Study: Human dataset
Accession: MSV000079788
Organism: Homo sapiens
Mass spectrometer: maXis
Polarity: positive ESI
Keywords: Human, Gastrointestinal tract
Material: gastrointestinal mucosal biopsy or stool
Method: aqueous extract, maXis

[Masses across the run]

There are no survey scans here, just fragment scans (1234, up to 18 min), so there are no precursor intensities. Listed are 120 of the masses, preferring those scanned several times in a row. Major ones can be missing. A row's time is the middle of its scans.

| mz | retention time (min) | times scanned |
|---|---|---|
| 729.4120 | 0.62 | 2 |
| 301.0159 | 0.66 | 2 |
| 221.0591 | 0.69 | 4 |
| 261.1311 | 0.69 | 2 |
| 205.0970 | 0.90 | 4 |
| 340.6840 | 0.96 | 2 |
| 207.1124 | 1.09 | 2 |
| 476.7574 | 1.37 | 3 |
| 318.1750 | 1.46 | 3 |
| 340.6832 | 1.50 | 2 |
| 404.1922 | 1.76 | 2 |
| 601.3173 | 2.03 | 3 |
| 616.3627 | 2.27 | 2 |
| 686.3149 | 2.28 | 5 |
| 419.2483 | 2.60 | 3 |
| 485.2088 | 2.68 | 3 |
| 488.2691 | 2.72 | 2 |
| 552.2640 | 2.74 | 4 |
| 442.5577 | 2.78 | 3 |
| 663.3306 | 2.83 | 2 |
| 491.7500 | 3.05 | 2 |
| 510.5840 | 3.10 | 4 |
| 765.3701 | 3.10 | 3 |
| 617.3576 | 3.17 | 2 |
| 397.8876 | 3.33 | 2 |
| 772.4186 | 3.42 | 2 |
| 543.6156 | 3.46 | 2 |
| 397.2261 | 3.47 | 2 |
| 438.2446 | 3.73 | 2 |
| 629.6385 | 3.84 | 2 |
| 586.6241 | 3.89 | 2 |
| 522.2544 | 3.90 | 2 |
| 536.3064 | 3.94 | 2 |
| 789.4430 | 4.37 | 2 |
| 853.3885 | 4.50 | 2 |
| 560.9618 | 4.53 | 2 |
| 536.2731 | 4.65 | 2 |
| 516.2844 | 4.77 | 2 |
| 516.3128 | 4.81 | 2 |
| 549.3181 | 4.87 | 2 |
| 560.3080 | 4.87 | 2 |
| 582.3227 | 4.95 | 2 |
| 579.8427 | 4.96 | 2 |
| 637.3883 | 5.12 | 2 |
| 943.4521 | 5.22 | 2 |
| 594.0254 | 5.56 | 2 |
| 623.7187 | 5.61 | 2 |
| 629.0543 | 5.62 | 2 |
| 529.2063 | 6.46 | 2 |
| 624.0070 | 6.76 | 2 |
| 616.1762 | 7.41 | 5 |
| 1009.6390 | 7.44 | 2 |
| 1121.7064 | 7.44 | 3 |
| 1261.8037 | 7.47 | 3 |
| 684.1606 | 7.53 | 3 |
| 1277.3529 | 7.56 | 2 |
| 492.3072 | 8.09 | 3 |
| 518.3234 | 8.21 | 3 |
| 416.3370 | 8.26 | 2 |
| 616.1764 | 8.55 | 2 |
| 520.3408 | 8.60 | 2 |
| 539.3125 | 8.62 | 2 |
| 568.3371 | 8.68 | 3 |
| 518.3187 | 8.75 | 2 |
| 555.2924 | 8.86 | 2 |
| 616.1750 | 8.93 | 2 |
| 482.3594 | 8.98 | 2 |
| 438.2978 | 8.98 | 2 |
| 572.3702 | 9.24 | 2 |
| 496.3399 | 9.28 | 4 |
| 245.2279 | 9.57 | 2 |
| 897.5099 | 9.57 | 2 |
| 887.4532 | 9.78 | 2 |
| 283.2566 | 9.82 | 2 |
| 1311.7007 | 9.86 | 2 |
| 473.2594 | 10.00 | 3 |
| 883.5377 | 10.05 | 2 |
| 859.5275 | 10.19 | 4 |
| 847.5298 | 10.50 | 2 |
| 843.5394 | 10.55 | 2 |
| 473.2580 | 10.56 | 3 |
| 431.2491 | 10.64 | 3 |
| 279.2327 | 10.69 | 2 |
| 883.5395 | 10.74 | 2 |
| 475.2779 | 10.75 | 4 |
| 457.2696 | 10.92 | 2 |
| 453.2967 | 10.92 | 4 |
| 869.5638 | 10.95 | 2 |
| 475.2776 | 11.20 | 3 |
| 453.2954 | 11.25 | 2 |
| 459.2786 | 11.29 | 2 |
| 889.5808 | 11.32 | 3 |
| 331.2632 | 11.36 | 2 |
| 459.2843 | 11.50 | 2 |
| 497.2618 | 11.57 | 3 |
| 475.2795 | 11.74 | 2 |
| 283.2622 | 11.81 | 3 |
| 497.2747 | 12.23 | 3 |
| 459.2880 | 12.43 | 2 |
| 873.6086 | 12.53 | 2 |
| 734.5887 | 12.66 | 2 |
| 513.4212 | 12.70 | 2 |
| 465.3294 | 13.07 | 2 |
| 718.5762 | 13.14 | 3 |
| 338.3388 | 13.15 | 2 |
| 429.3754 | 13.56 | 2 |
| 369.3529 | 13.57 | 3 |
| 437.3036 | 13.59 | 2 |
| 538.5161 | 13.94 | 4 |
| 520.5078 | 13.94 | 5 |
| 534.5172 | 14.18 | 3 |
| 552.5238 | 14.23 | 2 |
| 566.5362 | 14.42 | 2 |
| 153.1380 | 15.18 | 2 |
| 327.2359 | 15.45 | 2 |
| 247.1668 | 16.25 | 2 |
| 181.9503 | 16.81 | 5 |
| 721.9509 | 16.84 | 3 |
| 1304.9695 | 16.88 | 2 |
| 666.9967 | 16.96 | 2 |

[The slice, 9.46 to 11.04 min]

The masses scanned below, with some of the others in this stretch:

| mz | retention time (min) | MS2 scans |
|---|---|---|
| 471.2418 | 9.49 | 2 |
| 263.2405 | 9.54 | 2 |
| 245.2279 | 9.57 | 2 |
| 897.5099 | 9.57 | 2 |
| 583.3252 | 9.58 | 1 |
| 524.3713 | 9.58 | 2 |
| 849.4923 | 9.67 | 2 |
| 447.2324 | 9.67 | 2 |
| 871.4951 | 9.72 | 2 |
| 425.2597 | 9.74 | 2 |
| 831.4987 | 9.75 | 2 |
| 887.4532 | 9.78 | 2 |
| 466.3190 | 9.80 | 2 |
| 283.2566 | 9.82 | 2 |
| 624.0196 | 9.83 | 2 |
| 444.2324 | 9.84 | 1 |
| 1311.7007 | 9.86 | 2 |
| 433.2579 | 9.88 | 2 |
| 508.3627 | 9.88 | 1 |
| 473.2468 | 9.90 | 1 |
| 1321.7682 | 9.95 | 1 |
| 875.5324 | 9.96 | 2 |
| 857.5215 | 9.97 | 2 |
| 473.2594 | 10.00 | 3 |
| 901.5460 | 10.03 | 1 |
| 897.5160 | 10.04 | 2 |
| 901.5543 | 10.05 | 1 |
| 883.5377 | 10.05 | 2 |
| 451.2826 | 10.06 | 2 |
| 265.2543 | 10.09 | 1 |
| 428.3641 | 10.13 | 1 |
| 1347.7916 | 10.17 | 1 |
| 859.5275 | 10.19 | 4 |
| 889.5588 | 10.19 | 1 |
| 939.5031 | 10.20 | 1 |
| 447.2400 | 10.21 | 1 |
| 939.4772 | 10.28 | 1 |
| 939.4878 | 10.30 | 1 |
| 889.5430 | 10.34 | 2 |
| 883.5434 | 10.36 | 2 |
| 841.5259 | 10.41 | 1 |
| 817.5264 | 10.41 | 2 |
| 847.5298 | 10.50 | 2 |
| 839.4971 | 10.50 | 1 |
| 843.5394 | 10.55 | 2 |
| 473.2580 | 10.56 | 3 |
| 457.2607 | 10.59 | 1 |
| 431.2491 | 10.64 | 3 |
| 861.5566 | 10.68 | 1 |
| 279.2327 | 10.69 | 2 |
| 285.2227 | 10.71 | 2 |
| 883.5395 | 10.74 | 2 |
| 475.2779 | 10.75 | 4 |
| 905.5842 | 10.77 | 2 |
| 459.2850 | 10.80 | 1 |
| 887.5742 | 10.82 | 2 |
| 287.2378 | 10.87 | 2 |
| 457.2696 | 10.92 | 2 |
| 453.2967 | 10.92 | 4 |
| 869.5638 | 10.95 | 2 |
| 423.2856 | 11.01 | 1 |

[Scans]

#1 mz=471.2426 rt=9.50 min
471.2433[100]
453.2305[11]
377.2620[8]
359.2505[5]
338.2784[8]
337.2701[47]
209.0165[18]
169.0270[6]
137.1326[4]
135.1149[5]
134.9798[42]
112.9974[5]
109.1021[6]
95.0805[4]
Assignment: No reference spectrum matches. No formula scored well. Mass differences fit H2O to 453.2305. Small ions: 137.1326 C10H17+.

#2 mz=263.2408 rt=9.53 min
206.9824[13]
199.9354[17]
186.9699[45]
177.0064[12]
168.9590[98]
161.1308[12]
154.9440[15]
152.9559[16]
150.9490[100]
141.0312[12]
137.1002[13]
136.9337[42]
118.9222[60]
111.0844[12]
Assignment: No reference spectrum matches. No formula scored well.

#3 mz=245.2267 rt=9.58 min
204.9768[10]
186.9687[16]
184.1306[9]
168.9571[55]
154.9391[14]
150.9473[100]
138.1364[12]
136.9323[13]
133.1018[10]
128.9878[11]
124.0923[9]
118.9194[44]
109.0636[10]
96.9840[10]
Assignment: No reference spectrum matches. No formula scored well. Small ions: 133.1018 C10H13+.

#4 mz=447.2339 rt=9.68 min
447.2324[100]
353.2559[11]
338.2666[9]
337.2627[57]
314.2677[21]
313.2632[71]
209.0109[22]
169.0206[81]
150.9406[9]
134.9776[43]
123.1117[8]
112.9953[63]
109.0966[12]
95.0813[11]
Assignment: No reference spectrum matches. No formula scored well.

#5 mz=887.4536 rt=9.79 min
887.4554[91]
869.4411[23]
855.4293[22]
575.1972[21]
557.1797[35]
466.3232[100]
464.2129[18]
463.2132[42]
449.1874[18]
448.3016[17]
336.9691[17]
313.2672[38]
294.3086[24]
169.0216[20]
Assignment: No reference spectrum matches. No formula scored well. Mass differences fit H2O to 869.4411, CH4O to 855.4293.

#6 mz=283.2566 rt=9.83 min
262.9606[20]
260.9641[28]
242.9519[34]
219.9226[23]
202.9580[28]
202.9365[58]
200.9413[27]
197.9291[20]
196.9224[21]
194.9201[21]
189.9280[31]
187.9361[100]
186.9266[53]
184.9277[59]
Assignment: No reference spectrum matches. No formula scored well.

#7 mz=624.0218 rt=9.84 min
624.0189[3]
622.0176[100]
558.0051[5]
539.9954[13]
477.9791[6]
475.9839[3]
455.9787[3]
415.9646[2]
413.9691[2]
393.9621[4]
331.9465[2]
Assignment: Reads as inorganic or metal-containing ion. (p = 0.80)

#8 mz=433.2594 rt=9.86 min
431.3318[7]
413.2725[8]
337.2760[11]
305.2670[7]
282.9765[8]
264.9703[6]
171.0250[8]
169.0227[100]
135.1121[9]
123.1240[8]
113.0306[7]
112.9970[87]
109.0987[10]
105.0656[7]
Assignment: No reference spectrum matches. No formula scored well. Small ions: 169.0227 C6H5N2O4+, 135.1121 C5H15N2O2+.

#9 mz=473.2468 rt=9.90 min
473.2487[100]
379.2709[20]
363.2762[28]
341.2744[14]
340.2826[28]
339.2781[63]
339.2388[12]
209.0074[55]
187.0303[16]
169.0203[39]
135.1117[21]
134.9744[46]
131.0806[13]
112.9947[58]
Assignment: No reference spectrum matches. No formula scored well. Small ions: 135.1117 C5H15N2O2+, 131.0806 C5H11N2O2+.

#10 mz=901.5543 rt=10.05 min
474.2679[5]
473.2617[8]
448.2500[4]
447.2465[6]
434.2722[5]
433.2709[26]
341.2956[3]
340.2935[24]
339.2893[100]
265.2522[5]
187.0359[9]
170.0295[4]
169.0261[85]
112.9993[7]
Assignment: Ion C44H87O14P2+, likely [2M+H]+ of C22H43O7P; structure open. (p = 0.77). Likely class: Glycerophospholipids. This ion alone may not settle the call.
Assigned peaks: 447.2465 C22H40O7P+ | 339.2893 C21H39O3+ | 265.2522 C18H33O+ | 187.0359 C4H12O6P+ | 169.0261 C4H10O5P+ | 112.9993 CH6O4P+

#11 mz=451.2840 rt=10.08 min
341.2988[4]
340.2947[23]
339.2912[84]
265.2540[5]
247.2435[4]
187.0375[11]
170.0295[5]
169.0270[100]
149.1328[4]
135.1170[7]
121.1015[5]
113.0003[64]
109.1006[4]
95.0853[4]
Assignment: Elutes with scan 10, and the two masses fit one molecule, C22H43O7P, as [2M+H]+ there and [M+H]+ here. The ion is then C22H44O7P+.

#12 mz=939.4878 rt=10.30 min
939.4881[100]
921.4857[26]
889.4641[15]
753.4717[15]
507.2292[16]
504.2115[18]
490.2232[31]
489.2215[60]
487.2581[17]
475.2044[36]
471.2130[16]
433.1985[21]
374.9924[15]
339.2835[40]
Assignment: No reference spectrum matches. No formula scored well.

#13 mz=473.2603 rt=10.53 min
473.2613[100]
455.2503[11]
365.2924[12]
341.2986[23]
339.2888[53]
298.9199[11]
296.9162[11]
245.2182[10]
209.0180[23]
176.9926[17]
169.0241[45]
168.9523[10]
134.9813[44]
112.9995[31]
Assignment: Best ion formula, uncertain: C22H43NaO7P+. This scan alone may not settle the call.

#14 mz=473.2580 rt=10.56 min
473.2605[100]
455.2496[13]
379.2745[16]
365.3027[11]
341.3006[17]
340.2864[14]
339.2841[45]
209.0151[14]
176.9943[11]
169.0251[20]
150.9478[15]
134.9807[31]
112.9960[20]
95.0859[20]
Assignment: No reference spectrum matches. No formula scored well. Small ions: 95.0859 C7H11+.

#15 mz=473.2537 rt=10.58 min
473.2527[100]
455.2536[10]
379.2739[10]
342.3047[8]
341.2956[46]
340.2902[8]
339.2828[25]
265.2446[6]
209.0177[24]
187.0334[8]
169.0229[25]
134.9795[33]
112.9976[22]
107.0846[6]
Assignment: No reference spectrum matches. No formula scored well. Small ions: 169.0229 C6H5N2O4+, 107.0846 C8H11+.

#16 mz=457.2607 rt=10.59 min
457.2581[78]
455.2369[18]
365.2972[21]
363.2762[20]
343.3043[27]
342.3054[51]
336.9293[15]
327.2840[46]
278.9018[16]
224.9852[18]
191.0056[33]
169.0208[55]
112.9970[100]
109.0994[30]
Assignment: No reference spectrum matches. No formula scored well.

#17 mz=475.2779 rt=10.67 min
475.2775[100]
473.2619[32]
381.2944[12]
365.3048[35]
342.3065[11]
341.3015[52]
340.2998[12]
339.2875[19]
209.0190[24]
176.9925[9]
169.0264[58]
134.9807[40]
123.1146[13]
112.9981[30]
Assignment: A weak lead: LPA 19:0, C22H45O7P, [M+Na]+.

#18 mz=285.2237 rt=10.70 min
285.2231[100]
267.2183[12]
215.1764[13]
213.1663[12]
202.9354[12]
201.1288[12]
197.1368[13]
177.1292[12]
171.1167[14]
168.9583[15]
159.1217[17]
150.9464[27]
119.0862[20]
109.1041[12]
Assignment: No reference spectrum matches. No formula scored well. Small ions: 119.0862 C9H11+.

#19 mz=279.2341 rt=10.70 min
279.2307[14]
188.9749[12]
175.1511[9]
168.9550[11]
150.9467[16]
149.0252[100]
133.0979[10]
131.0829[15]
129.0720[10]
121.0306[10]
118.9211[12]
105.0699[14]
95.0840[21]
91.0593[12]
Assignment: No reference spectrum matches. No formula scored well.

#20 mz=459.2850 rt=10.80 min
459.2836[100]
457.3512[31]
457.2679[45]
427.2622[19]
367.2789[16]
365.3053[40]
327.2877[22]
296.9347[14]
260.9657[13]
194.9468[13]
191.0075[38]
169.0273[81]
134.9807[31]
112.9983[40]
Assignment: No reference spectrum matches. No formula scored well.

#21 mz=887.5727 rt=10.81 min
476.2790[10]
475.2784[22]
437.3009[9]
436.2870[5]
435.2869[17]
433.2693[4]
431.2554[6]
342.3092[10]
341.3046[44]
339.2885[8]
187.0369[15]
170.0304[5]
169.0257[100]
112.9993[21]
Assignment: Best ion formula, uncertain: C44H89O13P2+. This ion alone may not settle the call. (p = 0.61).
Assigned peaks: 475.2784 C24H44O7P+ | 433.2693 C22H42O6P+ | 341.3046 C21H41O3+ | 339.2885 C21H39O3+ | 187.0369 C4H12O6P+ | 169.0257 C4H10O5P+ | 112.9993 CH6O4P+

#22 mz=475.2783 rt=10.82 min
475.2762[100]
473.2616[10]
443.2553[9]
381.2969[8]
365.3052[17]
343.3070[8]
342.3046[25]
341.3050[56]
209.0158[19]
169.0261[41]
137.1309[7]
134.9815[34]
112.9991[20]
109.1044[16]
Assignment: Tentatively CCCCCCCCCCCCCCCCCC(=O)OCC(O)COP(=O)(O)OC or a related isomer (C22H45O7P, [M+Na]+). (p = 0.67). Likely class: Glycerophospholipids.
Assigned peaks: 475.2762 C22H45NaO7P+ precursor | 381.2969 C21H42NaO4+ (CH3O3P lost) | 341.3050 C21H41O3+ | 134.9815 CH5NaO4P+

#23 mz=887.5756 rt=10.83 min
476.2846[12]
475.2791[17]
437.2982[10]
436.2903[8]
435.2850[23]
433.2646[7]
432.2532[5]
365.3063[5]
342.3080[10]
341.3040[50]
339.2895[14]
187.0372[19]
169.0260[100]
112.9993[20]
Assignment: Best ion formula, uncertain: C44H89O13P2+. This ion alone may not settle the call. (p = 0.82).
Assigned peaks: 475.2791 C24H44O7P+ | 435.2850 C22H44O6P+ | 341.3040 C21H41O3+ | 339.2895 C21H39O3+ | 169.0260 C4H10O5P+ | 112.9993 CH6O4P+

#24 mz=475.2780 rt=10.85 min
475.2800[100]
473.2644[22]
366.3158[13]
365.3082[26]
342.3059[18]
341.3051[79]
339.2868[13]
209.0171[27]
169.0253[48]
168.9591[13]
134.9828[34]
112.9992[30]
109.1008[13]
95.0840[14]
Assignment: Ion C22H45NaO7P+, likely [M+Na]+ of C22H45O7P; structure open. (p = 0.76). Likely class: Glycerophospholipids.
Possible structures for C22H45O7P [M+Na]+ (probability): 0.44 CCCCCCCCCCCCCCCCCC(=O)OCC(O)COP(=O)(O)OC | 0.10 (2-methoxy-3-phosphonooxypropyl) octadecanoate, CCCCCCCCCCCCCCCCCC(=O)OCC(COP(=O)(O)O)OC | 0.46 other
Assigned peaks: 475.2800 C22H45NaO7P+ precursor | 341.3051 C21H41O3+ | 209.0171 C4H11NaO6P+ | 134.9828 C3H4O4P+ | 109.1008 C8H13+

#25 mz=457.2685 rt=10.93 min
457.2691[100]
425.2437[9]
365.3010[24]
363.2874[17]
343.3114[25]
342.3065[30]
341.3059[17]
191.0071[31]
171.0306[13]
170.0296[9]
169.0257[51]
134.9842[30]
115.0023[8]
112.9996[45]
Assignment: Best ion formula, uncertain: C22H43NaO6P+. This ion alone may not settle the call. (p = 0.76).
Assigned peaks: 457.2691 C22H43NaO6P+ precursor | 425.2437 C21H39NaO5P+ (CH4O lost) | 365.3010 C21H42NaO3+ (CHO3P lost) | 363.2874 C21H40NaO3+ (CH3O3P lost) | 341.3059 C21H41O3+ | 191.0071 C4H9NaO5P+ | 134.9842 C3H4O4P+

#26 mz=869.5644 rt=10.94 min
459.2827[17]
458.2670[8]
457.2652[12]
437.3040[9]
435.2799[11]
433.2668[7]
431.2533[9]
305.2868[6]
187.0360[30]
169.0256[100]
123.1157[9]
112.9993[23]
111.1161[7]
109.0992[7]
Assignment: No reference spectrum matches. No formula scored well. Small ions: 123.1157 C9H15+, 111.1161 C8H15+.

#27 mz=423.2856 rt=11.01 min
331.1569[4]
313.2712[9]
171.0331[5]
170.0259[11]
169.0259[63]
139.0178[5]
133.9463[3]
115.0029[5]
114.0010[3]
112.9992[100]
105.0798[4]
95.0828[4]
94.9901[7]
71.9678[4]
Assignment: Best ion formula, uncertain: C21H44O6P+. (p = 0.66).
Assigned peaks: 313.2712 C19H37O3+ | 169.0259 C4H10O5P+ | 112.9992 CH6O4P+

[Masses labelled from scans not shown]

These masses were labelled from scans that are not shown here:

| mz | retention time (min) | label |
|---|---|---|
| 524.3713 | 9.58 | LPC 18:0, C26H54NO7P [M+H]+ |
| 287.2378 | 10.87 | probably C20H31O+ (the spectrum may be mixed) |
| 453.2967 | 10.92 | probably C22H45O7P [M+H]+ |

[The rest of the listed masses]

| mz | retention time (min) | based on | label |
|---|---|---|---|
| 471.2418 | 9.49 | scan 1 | unassigned |
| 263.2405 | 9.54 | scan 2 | unassigned |
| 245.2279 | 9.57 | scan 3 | unassigned |
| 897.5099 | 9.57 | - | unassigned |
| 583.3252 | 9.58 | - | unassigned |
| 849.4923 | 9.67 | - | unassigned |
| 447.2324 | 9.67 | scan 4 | unassigned |
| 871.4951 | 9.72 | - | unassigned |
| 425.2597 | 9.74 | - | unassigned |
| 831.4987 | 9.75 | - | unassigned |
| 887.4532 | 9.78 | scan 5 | unassigned |
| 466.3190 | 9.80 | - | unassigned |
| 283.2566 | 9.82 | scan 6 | unassigned |
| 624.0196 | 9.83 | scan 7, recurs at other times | probably an inorganic or metal-containing ion (perhaps background, or a peak's tail) |
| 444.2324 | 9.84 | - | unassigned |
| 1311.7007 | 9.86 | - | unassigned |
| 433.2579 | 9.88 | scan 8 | unassigned |
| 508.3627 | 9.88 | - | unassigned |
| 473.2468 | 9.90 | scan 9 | unassigned |
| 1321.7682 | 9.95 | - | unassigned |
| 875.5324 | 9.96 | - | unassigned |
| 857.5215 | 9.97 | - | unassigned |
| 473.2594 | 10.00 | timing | probably [M+Na]+ of the molecule that gives 901.5543 (C22H43O7P) |
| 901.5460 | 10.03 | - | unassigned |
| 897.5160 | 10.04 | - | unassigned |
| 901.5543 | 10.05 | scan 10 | probably C22H43O7P [2M+H]+ |
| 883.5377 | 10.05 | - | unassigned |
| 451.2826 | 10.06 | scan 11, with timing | probably [M+H]+ of the molecule that gives 901.5543 (C22H43O7P) |
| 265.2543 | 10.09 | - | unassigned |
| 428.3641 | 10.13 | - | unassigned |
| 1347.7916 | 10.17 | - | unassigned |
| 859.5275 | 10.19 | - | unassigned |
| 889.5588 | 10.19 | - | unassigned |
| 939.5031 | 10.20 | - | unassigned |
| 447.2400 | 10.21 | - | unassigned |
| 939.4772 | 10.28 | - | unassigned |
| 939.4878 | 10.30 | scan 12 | unassigned |
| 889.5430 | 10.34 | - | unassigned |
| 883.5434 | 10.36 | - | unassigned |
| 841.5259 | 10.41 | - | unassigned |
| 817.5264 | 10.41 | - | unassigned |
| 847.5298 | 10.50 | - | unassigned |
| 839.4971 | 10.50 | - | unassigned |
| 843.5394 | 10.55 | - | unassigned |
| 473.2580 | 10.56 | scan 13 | tentatively C22H43NaO7P+ |
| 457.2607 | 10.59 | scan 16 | unassigned |
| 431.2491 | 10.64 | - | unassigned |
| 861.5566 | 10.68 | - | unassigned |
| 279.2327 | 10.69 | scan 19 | unassigned |
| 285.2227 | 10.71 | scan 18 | unassigned |
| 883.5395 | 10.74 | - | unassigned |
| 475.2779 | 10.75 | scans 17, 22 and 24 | tentatively LPA 19:0, C22H45O7P [M+Na]+ |
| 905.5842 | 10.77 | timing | probably [2M+H]+ of the molecule that gives 475.2779 (tentatively LPA 19:0) |
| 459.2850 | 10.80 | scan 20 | unassigned |
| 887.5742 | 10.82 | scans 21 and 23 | tentatively C44H89O13P2+ |
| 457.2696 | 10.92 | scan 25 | tentatively C22H43NaO6P+ |
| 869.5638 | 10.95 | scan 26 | unassigned |
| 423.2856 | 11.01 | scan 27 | tentatively C21H44O6P+ |

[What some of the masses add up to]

- At 10.05 min, 3 masses probably come from one molecule, C22H43O7P: 901.5543 [2M+H]+, 451.2826 [M+H]+ and 473.2594 [M+Na]+.
- At 10.75 min, 2 masses probably come from one molecule, tentatively LPA 19:0 (C22H45O7P): 475.2779 [M+Na]+ and 905.5842 [2M+H]+.